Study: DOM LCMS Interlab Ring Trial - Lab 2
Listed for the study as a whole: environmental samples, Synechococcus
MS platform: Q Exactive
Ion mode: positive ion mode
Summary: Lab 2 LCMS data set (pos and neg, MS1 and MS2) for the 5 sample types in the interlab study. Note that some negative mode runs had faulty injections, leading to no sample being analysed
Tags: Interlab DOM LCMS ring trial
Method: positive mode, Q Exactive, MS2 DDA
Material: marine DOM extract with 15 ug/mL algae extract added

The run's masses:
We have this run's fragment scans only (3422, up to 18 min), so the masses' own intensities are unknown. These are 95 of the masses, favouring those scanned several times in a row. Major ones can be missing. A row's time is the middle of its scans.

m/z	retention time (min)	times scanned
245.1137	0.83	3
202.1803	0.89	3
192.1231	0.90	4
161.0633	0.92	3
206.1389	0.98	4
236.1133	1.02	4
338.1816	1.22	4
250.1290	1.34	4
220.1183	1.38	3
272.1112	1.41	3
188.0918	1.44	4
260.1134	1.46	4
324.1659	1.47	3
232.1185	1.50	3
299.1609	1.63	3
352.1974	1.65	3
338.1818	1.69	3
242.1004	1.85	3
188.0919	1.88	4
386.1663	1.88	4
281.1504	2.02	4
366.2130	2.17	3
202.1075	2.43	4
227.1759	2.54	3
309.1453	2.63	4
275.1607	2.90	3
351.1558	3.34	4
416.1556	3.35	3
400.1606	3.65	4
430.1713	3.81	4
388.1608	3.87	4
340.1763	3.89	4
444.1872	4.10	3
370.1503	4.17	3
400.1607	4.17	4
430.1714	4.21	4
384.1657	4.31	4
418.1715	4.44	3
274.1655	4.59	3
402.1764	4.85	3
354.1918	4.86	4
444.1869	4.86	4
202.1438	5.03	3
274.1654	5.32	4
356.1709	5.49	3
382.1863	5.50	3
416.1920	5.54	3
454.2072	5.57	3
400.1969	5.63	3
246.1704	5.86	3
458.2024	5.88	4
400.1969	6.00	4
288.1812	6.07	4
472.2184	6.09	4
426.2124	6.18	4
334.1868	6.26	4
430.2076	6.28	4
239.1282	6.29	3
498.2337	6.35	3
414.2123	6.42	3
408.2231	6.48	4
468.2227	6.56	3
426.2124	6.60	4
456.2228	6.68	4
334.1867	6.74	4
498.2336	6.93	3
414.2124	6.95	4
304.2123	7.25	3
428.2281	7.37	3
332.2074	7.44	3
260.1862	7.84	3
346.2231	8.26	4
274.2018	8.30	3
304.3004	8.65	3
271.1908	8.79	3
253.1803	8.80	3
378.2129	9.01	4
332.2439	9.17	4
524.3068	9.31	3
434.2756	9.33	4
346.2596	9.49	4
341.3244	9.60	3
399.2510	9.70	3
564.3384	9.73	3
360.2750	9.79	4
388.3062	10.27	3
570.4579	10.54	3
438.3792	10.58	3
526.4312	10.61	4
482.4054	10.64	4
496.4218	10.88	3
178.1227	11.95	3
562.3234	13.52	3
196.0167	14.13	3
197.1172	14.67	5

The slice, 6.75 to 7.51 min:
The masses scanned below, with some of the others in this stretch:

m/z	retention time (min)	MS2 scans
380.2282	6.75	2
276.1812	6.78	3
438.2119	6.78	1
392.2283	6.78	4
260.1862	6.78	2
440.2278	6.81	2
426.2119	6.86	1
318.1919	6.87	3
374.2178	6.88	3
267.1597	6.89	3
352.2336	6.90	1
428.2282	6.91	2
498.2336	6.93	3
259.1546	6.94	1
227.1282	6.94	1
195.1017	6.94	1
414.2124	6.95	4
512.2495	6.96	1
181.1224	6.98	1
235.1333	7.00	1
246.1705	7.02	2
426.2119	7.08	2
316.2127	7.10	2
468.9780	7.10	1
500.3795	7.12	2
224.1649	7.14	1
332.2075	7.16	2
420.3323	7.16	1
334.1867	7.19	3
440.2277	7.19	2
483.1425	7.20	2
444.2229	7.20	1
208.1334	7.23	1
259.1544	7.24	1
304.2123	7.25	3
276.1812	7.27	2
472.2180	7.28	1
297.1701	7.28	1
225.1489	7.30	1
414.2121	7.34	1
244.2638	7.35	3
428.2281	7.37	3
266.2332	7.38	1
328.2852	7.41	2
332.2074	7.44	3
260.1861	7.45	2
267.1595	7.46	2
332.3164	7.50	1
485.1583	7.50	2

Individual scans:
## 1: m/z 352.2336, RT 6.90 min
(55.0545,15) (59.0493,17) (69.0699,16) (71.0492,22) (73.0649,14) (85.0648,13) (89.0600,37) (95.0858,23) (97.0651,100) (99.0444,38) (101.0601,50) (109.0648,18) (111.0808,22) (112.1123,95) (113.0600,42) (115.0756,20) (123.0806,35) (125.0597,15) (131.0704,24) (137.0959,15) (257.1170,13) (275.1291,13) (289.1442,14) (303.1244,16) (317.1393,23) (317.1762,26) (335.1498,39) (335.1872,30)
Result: Ion formula probably C16H34NO7+.
Peak assignments: 131.0704: C6H11O3+ | 125.0597: C7H9O2+ | 115.0756: C6H11O2+ | 113.0600: C6H9O2+ | 112.1123: C7H14N+ | 111.0808: C7H11O+ | 109.0648: C7H9O+ | 101.0601: C5H9O2+ | 99.0444: C5H7O2+ | 97.0651: C6H9O+ | 95.0858: C7H11+ | 89.0600: C4H9O2+ | 85.0648: C5H9O+ | 73.0649: C4H9O+ | 71.0492: C4H7O+ | 69.0699: C5H9+ | 59.0493: C3H7O+ | 55.0545: C4H7+

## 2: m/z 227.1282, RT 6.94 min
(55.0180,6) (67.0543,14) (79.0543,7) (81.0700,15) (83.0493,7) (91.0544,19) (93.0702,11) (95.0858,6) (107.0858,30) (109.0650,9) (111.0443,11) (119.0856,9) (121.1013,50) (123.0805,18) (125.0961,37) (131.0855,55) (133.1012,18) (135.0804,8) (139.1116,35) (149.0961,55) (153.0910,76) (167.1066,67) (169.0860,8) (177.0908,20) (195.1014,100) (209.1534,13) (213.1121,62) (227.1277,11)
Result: Ion formula C12H19O4+; adduct and structure open.
Peak assignments: 227.1277: C12H19O4+ (precursor) | 213.1121: C11H17O4+ | 195.1014: C11H15O3+ | 177.0908: C11H13O2+ | 169.0860: C9H13O3+ | 167.1066: C10H15O2+ | 153.0910: C9H13O2+ | 149.0961: C10H13O+ | 139.1116: C9H15O+ | 135.0804: C9H11O+ | 133.1012: C10H13+ | 131.0855: C10H11+ | 125.0961: C8H13O+ | 119.0856: C9H11+ | 111.0443: C6H7O2+ | 109.0650: C7H9O+ | 107.0858: C8H11+ | 95.0858: C7H11+ | 93.0702: C7H9+ | 91.0544: C7H7+ | 83.0493: C5H7O+ | 81.0700: C6H9+ | 79.0543: C6H7+ | 67.0543: C5H7+ | 55.0180: C3H3O+

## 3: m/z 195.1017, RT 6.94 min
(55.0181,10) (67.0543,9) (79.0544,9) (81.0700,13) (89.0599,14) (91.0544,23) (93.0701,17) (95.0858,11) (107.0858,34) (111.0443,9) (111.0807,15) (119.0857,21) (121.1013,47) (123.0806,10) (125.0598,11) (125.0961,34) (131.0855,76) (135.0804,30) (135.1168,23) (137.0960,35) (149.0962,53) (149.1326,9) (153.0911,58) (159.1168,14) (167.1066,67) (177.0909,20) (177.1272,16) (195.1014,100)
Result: Ion formula C11H15O3+; adduct and structure open.
Peak assignments: 195.1014: C11H15O3+ (precursor) | 177.0909: C11H13O2+ | 167.1066: C10H15O2+ | 153.0911: C9H13O2+ | 149.0962: C10H13O+ | 135.0804: C9H11O+ | 131.0855: C10H11+ | 125.0961: C8H13O+ | 125.0598: C7H9O2+ | 119.0857: C9H11+ | 111.0807: C7H11O+ | 111.0443: C6H7O2+ | 107.0858: C8H11+ | 95.0858: C7H11+ | 93.0701: C7H9+ | 91.0544: C7H7+ | 81.0700: C6H9+ | 79.0544: C6H7+ | 67.0543: C5H7+ | 55.0181: C3H3O+

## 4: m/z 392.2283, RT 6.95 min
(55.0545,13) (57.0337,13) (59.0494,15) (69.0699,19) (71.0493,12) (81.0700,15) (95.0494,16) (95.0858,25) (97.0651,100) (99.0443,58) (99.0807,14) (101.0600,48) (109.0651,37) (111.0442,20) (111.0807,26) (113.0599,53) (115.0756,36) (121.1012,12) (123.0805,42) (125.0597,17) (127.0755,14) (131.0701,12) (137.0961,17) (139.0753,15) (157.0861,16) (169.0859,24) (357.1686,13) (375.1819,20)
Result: Ion C18H34NO8+, likely [M+NH4]+ of C18H30O8; structure open.
Candidates for C18H30O8 [M+NH4]+, with the chance of each: 0.07 CC(OCC1CO1)C(OCC1CO1)C(OCC1CO1)C(C)OCC1CO1 | 0.04 C(OCC(COCC1CO1)C(COCC1CO1)COCC1CO1)C1CO1 | 0.89 something else
Peak assignments: 169.0859: C9H13O3+ | 157.0861: C8H13O3+ | 139.0753: C8H11O2+ | 131.0701: C6H11O3+ | 127.0755: C7H11O2+ | 125.0597: C7H9O2+ | 115.0756: C6H11O2+ | 113.0599: C6H9O2+ | 111.0807: C7H11O+ | 111.0442: C6H7O2+ | 109.0651: C7H9O+ | 101.0600: C5H9O2+ | 99.0807: C6H11O+ | 99.0443: C5H7O2+ | 97.0651: C6H9O+ | 95.0858: C7H11+ | 95.0494: C6H7O+ | 81.0700: C6H9+ | 71.0493: C4H7O+ | 69.0699: C5H9+ | 59.0494: C3H7O+ | 57.0337: C3H5O+ | 55.0545: C4H7+

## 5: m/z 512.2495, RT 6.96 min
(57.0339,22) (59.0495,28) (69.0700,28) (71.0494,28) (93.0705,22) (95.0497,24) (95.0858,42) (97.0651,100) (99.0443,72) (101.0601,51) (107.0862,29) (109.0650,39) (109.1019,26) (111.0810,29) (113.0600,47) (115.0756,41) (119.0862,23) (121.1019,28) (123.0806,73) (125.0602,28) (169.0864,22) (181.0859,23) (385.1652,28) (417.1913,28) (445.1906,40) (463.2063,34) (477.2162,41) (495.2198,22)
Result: Ion C25H38NO10+, likely [M+NH4]+ of C25H34O10; structure open.
Peak assignments: 417.1913: C23H29O7+ | 385.1652: C22H25O6+ | 181.0859: C10H13O3+ | 169.0864: C9H13O3+ | 125.0602: C7H9O2+ | 119.0862: C9H11+ | 115.0756: C6H11O2+ | 113.0600: C6H9O2+ | 111.0810: C7H11O+ | 109.1019: C8H13+ | 109.0650: C7H9O+ | 107.0862: C8H11+ | 101.0601: C5H9O2+ | 99.0443: C5H7O2+ | 97.0651: C6H9O+ | 95.0858: C7H11+ | 95.0497: C6H7O+ | 93.0705: C7H9+ | 71.0494: C4H7O+ | 69.0700: C5H9+ | 59.0495: C3H7O+ | 57.0339: C3H5O+

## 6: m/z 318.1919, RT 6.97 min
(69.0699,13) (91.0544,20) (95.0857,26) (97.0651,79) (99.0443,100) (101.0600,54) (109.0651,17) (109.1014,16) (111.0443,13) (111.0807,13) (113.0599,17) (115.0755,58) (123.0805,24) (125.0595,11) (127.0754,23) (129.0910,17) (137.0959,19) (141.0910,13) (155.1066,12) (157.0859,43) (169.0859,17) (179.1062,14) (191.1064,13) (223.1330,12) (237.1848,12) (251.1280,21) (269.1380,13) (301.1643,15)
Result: Ion formula C15H28NO6+; adduct and structure open.
Peak assignments: 301.1643: C15H25O6+ | 269.1380: C14H21O5+ | 251.1280: C14H19O4+ | 223.1330: C13H19O3+ | 191.1064: C12H15O2+ | 169.0859: C9H13O3+ | 157.0859: C8H13O3+ | 155.1066: C9H15O2+ | 141.0910: C8H13O2+ | 129.0910: C7H13O2+ | 127.0754: C7H11O2+ | 125.0595: C7H9O2+ | 115.0755: C6H11O2+ | 113.0599: C6H9O2+ | 111.0807: C7H11O+ | 111.0443: C6H7O2+ | 109.1014: C8H13+ | 109.0651: C7H9O+ | 101.0600: C5H9O2+ | 99.0443: C5H7O2+ | 97.0651: C6H9O+ | 95.0857: C7H11+ | 91.0544: C7H7+ | 69.0699: C5H9+

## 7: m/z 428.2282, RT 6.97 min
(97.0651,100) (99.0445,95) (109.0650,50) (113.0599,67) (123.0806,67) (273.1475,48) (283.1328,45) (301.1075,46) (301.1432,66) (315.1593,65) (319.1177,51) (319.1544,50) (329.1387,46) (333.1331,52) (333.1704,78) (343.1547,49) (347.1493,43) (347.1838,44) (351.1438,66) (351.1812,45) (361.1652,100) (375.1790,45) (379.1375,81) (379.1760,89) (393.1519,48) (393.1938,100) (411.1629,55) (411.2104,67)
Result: Ion C21H34NO8+, likely [M+NH4]+ of C21H30O8; structure open.
Peak assignments: 379.1760: C20H27O7+ | 361.1652: C20H25O6+ | 351.1812: C19H27O6+ | 351.1438: C18H23O7+ | 347.1493: C19H23O6+ | 343.1547: C20H23O5+ | 333.1704: C19H25O5+ | 333.1331: C18H21O6+ | 329.1387: C19H21O5+ | 319.1544: C18H23O5+ | 315.1593: C19H23O4+ | 301.1432: C18H21O4+ | 283.1328: C18H19O3+ | 113.0599: C6H9O2+ | 109.0650: C7H9O+ | 99.0445: C5H7O2+ | 97.0651: C6H9O+

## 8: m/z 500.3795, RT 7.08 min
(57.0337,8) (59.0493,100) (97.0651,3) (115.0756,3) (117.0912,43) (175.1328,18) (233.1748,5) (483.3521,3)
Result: Likely PPG (8), CC(O)COC(C)COC(C)COC(C)COC(C)COC(C)COC(C)COC(C)CO (C24H50O9, [M+NH4]+). Likely class: Organooxygen compounds.
Candidates for C24H50O9 [M+NH4]+, with the chance of each: 0.72 PPG (8), CC(O)COC(C)COC(C)COC(C)COC(C)COC(C)COC(C)COC(C)CO | 0.06 CC(O)COC(C)COC(C)COC(C)COCC(C)OCC(C)OCC(C)OCC(C)O | 0.22 something else
Peak assignments: 233.1748: C12H25O4+ | 175.1328: C9H19O3+ | 117.0912: C6H13O2+ | 59.0493: C3H7O+ | 57.0337: C3H5O+

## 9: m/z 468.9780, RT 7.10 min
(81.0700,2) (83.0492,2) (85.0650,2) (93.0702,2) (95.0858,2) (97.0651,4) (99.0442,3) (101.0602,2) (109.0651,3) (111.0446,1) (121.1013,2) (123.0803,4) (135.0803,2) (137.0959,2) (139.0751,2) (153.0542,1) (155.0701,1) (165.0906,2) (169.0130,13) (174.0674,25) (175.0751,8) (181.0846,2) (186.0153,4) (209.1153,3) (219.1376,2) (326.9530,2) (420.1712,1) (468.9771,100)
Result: Small ions: 155.0701 C8H11O3+, 135.0803 C9H11O+, 109.0651 C7H9O+, 101.0602 C5H9O2+, 99.0442 C5H7O2+, 97.0651 C6H9O+, 95.0858 C7H11+, 93.0702 C7H9+, 85.0650 C5H9O+, 83.0492 C5H7O+, 81.0700 C6H9+.

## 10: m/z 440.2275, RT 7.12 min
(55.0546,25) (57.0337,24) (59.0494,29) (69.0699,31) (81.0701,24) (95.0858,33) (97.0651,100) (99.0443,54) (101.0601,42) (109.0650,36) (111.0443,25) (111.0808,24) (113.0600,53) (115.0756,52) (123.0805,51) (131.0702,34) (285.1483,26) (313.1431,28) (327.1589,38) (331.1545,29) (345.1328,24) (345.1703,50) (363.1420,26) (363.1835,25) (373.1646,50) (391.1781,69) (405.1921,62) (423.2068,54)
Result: Small ions: 131.0702 C6H11O3+, 115.0756 C6H11O2+, 113.0600 C6H9O2+, 111.0808 C7H11O+, 111.0443 C6H7O2+, 109.0650 C7H9O+, 101.0601 C5H9O2+, 99.0443 C5H7O2+, 97.0651 C6H9O+, 95.0858 C7H11+, 81.0701 C6H9+, 69.0699 C5H9+, 59.0494 C3H7O+, 57.0337 C3H5O+, 55.0546 C4H7+.

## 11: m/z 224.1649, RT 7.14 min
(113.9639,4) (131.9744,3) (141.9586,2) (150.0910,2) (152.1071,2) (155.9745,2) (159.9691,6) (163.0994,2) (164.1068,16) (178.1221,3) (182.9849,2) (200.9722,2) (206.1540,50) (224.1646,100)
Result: Ion C13H22NO2+, likely [M+H]+ of C13H21NO2; structure open.
Peak assignments: 224.1646: C13H22NO2+ (precursor) | 206.1540: C13H20NO+ | 178.1221: C11H16NO+ | 164.1068: C10H14NO+ | 152.1071: C9H14NO+ | 150.0910: C9H12NO+

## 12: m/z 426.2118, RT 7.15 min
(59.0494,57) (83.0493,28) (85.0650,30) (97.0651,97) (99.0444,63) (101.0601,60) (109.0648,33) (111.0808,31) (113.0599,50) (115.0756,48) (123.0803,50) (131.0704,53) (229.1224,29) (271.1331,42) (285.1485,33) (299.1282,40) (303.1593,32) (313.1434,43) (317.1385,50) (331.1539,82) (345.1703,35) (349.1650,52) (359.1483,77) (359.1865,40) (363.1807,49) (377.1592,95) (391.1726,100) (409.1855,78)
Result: Ion C21H32NO8+, likely [M+NH4]+ of C21H28O8; structure open.
Peak assignments: 409.1855: C21H29O8+ | 377.1592: C20H25O7+ | 363.1807: C20H27O6+ | 359.1483: C20H23O6+ | 349.1650: C19H25O6+ | 345.1703: C20H25O5+ | 331.1539: C19H23O5+ | 317.1385: C18H21O5+ | 313.1434: C19H21O4+ | 303.1593: C18H23O4+ | 299.1282: C18H19O4+ | 285.1485: C18H21O3+ | 229.1224: C15H17O2+ | 131.0704: C6H11O3+ | 115.0756: C6H11O2+ | 113.0599: C6H9O2+ | 111.0808: C7H11O+ | 109.0648: C7H9O+ | 101.0601: C5H9O2+ | 99.0444: C5H7O2+ | 97.0651: C6H9O+ | 85.0650: C5H9O+ | 83.0493: C5H7O+ | 59.0494: C3H7O+

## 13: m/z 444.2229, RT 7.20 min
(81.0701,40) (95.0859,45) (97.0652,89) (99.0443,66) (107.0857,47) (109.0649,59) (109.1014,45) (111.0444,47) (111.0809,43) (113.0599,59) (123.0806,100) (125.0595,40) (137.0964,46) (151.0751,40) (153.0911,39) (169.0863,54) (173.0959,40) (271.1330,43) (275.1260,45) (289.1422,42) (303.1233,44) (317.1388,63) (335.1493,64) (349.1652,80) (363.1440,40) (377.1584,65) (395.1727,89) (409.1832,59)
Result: Ion formula probably C21H34NO9+.
Peak assignments: 363.1440: C19H23O7+ | 349.1652: C19H25O6+ | 335.1493: C18H23O6+ | 317.1388: C18H21O5+ | 173.0959: C12H13O+ | 169.0863: C9H13O3+ | 153.0911: C9H13O2+ | 151.0751: C9H11O2+ | 125.0595: C7H9O2+ | 113.0599: C6H9O2+ | 111.0809: C7H11O+ | 111.0444: C6H7O2+ | 109.1014: C8H13+ | 109.0649: C7H9O+ | 107.0857: C8H11+ | 99.0443: C5H7O2+ | 97.0652: C6H9O+ | 95.0859: C7H11+ | 81.0701: C6H9+

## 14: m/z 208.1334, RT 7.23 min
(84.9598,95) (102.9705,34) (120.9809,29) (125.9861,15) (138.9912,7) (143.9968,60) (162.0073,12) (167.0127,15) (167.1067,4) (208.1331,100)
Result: Ion formula probably C12H18NO2+. This ion alone may not settle the call. Much of the strong signal is not assigned to this ion.

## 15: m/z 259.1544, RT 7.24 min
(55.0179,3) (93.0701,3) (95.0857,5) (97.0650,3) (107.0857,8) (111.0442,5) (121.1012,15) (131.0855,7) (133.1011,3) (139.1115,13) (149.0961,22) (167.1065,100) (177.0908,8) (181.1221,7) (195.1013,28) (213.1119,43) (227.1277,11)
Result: Tentatively dimethyl 4-oxoundecanedioate, COC(=O)CCCCCCC(=O)CCC(=O)OC or a related isomer (C13H22O5, [M+H]+).
Candidates for C13H22O5 [M+H]+, with the chance of each: 0.14 dimethyl 4-oxoundecanedioate, COC(=O)CCCCCCC(=O)CCC(=O)OC | 0.86 something else
Peak assignments: 227.1277: C12H19O4+ | 213.1119: C11H17O4+ | 195.1013: C11H15O3+ | 181.1221: C11H17O2+ | 177.0908: C11H13O2+ | 167.1065: C10H15O2+ | 149.0961: C10H13O+ | 139.1115: C9H15O+ | 131.0855: C10H11+ | 111.0442: C6H7O2+ | 107.0857: C8H11+ | 95.0857: C7H11+

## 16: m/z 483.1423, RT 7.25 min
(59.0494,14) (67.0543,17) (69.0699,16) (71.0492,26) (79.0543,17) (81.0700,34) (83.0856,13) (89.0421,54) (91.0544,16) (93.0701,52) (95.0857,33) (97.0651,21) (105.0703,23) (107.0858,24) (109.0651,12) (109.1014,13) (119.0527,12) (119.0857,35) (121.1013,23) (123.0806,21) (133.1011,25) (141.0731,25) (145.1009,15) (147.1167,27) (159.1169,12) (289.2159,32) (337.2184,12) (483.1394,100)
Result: Small ions: 159.1169 C12H15+, 147.1167 C11H15+, 145.1009 C11H13+, 133.1011 C10H13+, 119.0857 C9H11+, 109.1014 C8H13+, 109.0651 C7H9O+, 107.0858 C8H11+, 105.0703 C8H9+, 97.0651 C6H9O+, 95.0857 C7H11+, 93.0701 C7H9+, 91.0544 C7H7+, 83.0856 C6H11+, 81.0700 C6H9+, 79.0543 C6H7+, 71.0492 C4H7O+, 69.0699 C5H9+, 67.0543 C5H7+, 59.0494 C3H7O+. Often a marker: 91.0544 (benzyl or tropylium); isomers are possible.

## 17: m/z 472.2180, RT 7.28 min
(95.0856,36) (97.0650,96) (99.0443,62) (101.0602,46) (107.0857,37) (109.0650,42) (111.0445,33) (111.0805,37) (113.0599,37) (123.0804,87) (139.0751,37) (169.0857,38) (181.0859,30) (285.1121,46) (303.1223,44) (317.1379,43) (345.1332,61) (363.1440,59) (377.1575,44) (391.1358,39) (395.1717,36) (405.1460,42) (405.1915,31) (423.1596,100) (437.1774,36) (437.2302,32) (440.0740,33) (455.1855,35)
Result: Ion C22H34NO10+, likely [M+NH4]+ of C22H30O10; structure open. A better scan would help confirm this.
Peak assignments: 363.1440: C19H23O7+ | 345.1332: C19H21O6+ | 181.0859: C10H13O3+ | 169.0857: C9H13O3+ | 139.0751: C8H11O2+ | 113.0599: C6H9O2+ | 111.0805: C7H11O+ | 111.0445: C6H7O2+ | 109.0650: C7H9O+ | 107.0857: C8H11+ | 101.0602: C5H9O2+ | 99.0443: C5H7O2+ | 97.0650: C6H9O+ | 95.0856: C7H11+

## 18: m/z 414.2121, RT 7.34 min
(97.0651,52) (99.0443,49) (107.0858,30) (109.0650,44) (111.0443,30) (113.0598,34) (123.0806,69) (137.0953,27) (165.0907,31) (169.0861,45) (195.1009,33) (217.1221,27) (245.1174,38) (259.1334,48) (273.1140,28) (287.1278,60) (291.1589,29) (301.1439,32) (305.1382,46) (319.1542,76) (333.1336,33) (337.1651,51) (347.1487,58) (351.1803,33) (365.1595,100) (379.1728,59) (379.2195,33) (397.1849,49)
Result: Ion formula probably C20H32NO8+. A better scan would help confirm this.
Peak assignments: 397.1849: C20H29O8+ | 365.1595: C19H25O7+ | 351.1803: C19H27O6+ | 347.1487: C19H23O6+ | 337.1651: C18H25O6+ | 333.1336: C18H21O6+ | 319.1542: C18H23O5+ | 305.1382: C17H21O5+ | 301.1439: C18H21O4+ | 291.1589: C17H23O4+ | 287.1278: C17H19O4+ | 217.1221: C14H17O2+ | 195.1009: C11H15O3+ | 169.0861: C9H13O3+ | 165.0907: C10H13O2+ | 113.0598: C6H9O2+ | 111.0443: C6H7O2+ | 109.0650: C7H9O+ | 107.0858: C8H11+ | 99.0443: C5H7O2+ | 97.0651: C6H9O+

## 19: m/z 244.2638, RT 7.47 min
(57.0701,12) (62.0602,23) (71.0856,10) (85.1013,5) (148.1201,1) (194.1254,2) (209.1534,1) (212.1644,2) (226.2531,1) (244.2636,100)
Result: Ion C15H34NO+, likely [M+H]+ of C15H33NO; structure open.
Candidates for C15H33NO [M+H]+, with the chance of each: 0.16 2-(tridecan-2-ylamino)ethanol, CCCCCCCCCCCC(C)NCCO | 0.84 something else
Peak assignments: 244.2636: C15H34NO+ (precursor) | 85.1013: C6H13+ | 71.0856: C5H11+ | 62.0602: C2H8NO+ | 57.0701: C4H9+

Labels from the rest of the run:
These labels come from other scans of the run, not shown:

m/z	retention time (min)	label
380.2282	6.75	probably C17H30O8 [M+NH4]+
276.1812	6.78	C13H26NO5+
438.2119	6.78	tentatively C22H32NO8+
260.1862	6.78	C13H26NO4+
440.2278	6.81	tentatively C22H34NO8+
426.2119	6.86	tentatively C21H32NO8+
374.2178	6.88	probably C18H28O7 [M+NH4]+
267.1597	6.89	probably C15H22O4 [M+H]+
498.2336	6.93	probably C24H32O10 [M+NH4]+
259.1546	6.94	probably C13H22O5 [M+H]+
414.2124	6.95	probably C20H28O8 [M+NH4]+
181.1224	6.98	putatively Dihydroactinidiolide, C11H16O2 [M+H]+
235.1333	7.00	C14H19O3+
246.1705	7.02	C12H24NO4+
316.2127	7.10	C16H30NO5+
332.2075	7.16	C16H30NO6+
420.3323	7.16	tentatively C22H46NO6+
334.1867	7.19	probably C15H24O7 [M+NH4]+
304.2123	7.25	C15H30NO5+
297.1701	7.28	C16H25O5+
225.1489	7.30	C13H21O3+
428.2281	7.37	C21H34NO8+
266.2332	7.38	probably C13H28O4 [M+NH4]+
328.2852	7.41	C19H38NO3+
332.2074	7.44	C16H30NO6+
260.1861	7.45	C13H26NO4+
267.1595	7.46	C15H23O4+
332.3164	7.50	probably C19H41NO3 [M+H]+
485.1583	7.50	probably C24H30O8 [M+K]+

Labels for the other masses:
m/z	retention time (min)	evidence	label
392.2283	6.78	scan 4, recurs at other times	probably C18H30O8 [M+NH4]+ (perhaps background, or a peak's tail)
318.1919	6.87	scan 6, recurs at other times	C15H28NO6+ (perhaps background, or a peak's tail)
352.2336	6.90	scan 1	tentatively C16H34NO7+
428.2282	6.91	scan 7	probably C21H30O8 [M+NH4]+
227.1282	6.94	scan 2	C12H19O4+
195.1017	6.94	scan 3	C11H15O3+
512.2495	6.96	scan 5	probably C25H34O10 [M+NH4]+
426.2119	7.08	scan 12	probably C21H28O8 [M+NH4]+
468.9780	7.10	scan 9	unlabelled
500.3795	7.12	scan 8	likely PPG (8), C24H50O9 [M+NH4]+, usually a lab contaminant
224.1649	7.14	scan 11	probably C13H21NO2 [M+H]+
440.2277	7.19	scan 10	unlabelled
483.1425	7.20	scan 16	unlabelled
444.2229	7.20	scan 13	tentatively C21H34NO9+
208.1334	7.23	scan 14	tentatively C12H18NO2+ (the spectrum may be mixed)
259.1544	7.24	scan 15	tentatively dimethyl 4-oxoundecanedioate or an isomer, C13H22O5 [M+H]+
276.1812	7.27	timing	probably [M+NH4]+ of the molecule that gives 259.1544 (tentatively dimethyl 4-oxoundecanedioate or an isomer)
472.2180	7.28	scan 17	probably C22H30O10 [M+NH4]+
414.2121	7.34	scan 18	tentatively C20H32NO8+
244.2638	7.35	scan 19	probably C15H33NO [M+H]+

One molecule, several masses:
- At 7.24 min, 2 masses probably come from one molecule, tentatively dimethyl 4-oxoundecanedioate or an isomer (C13H22O5): 259.1544 [M+H]+ and 276.1812 [M+NH4]+.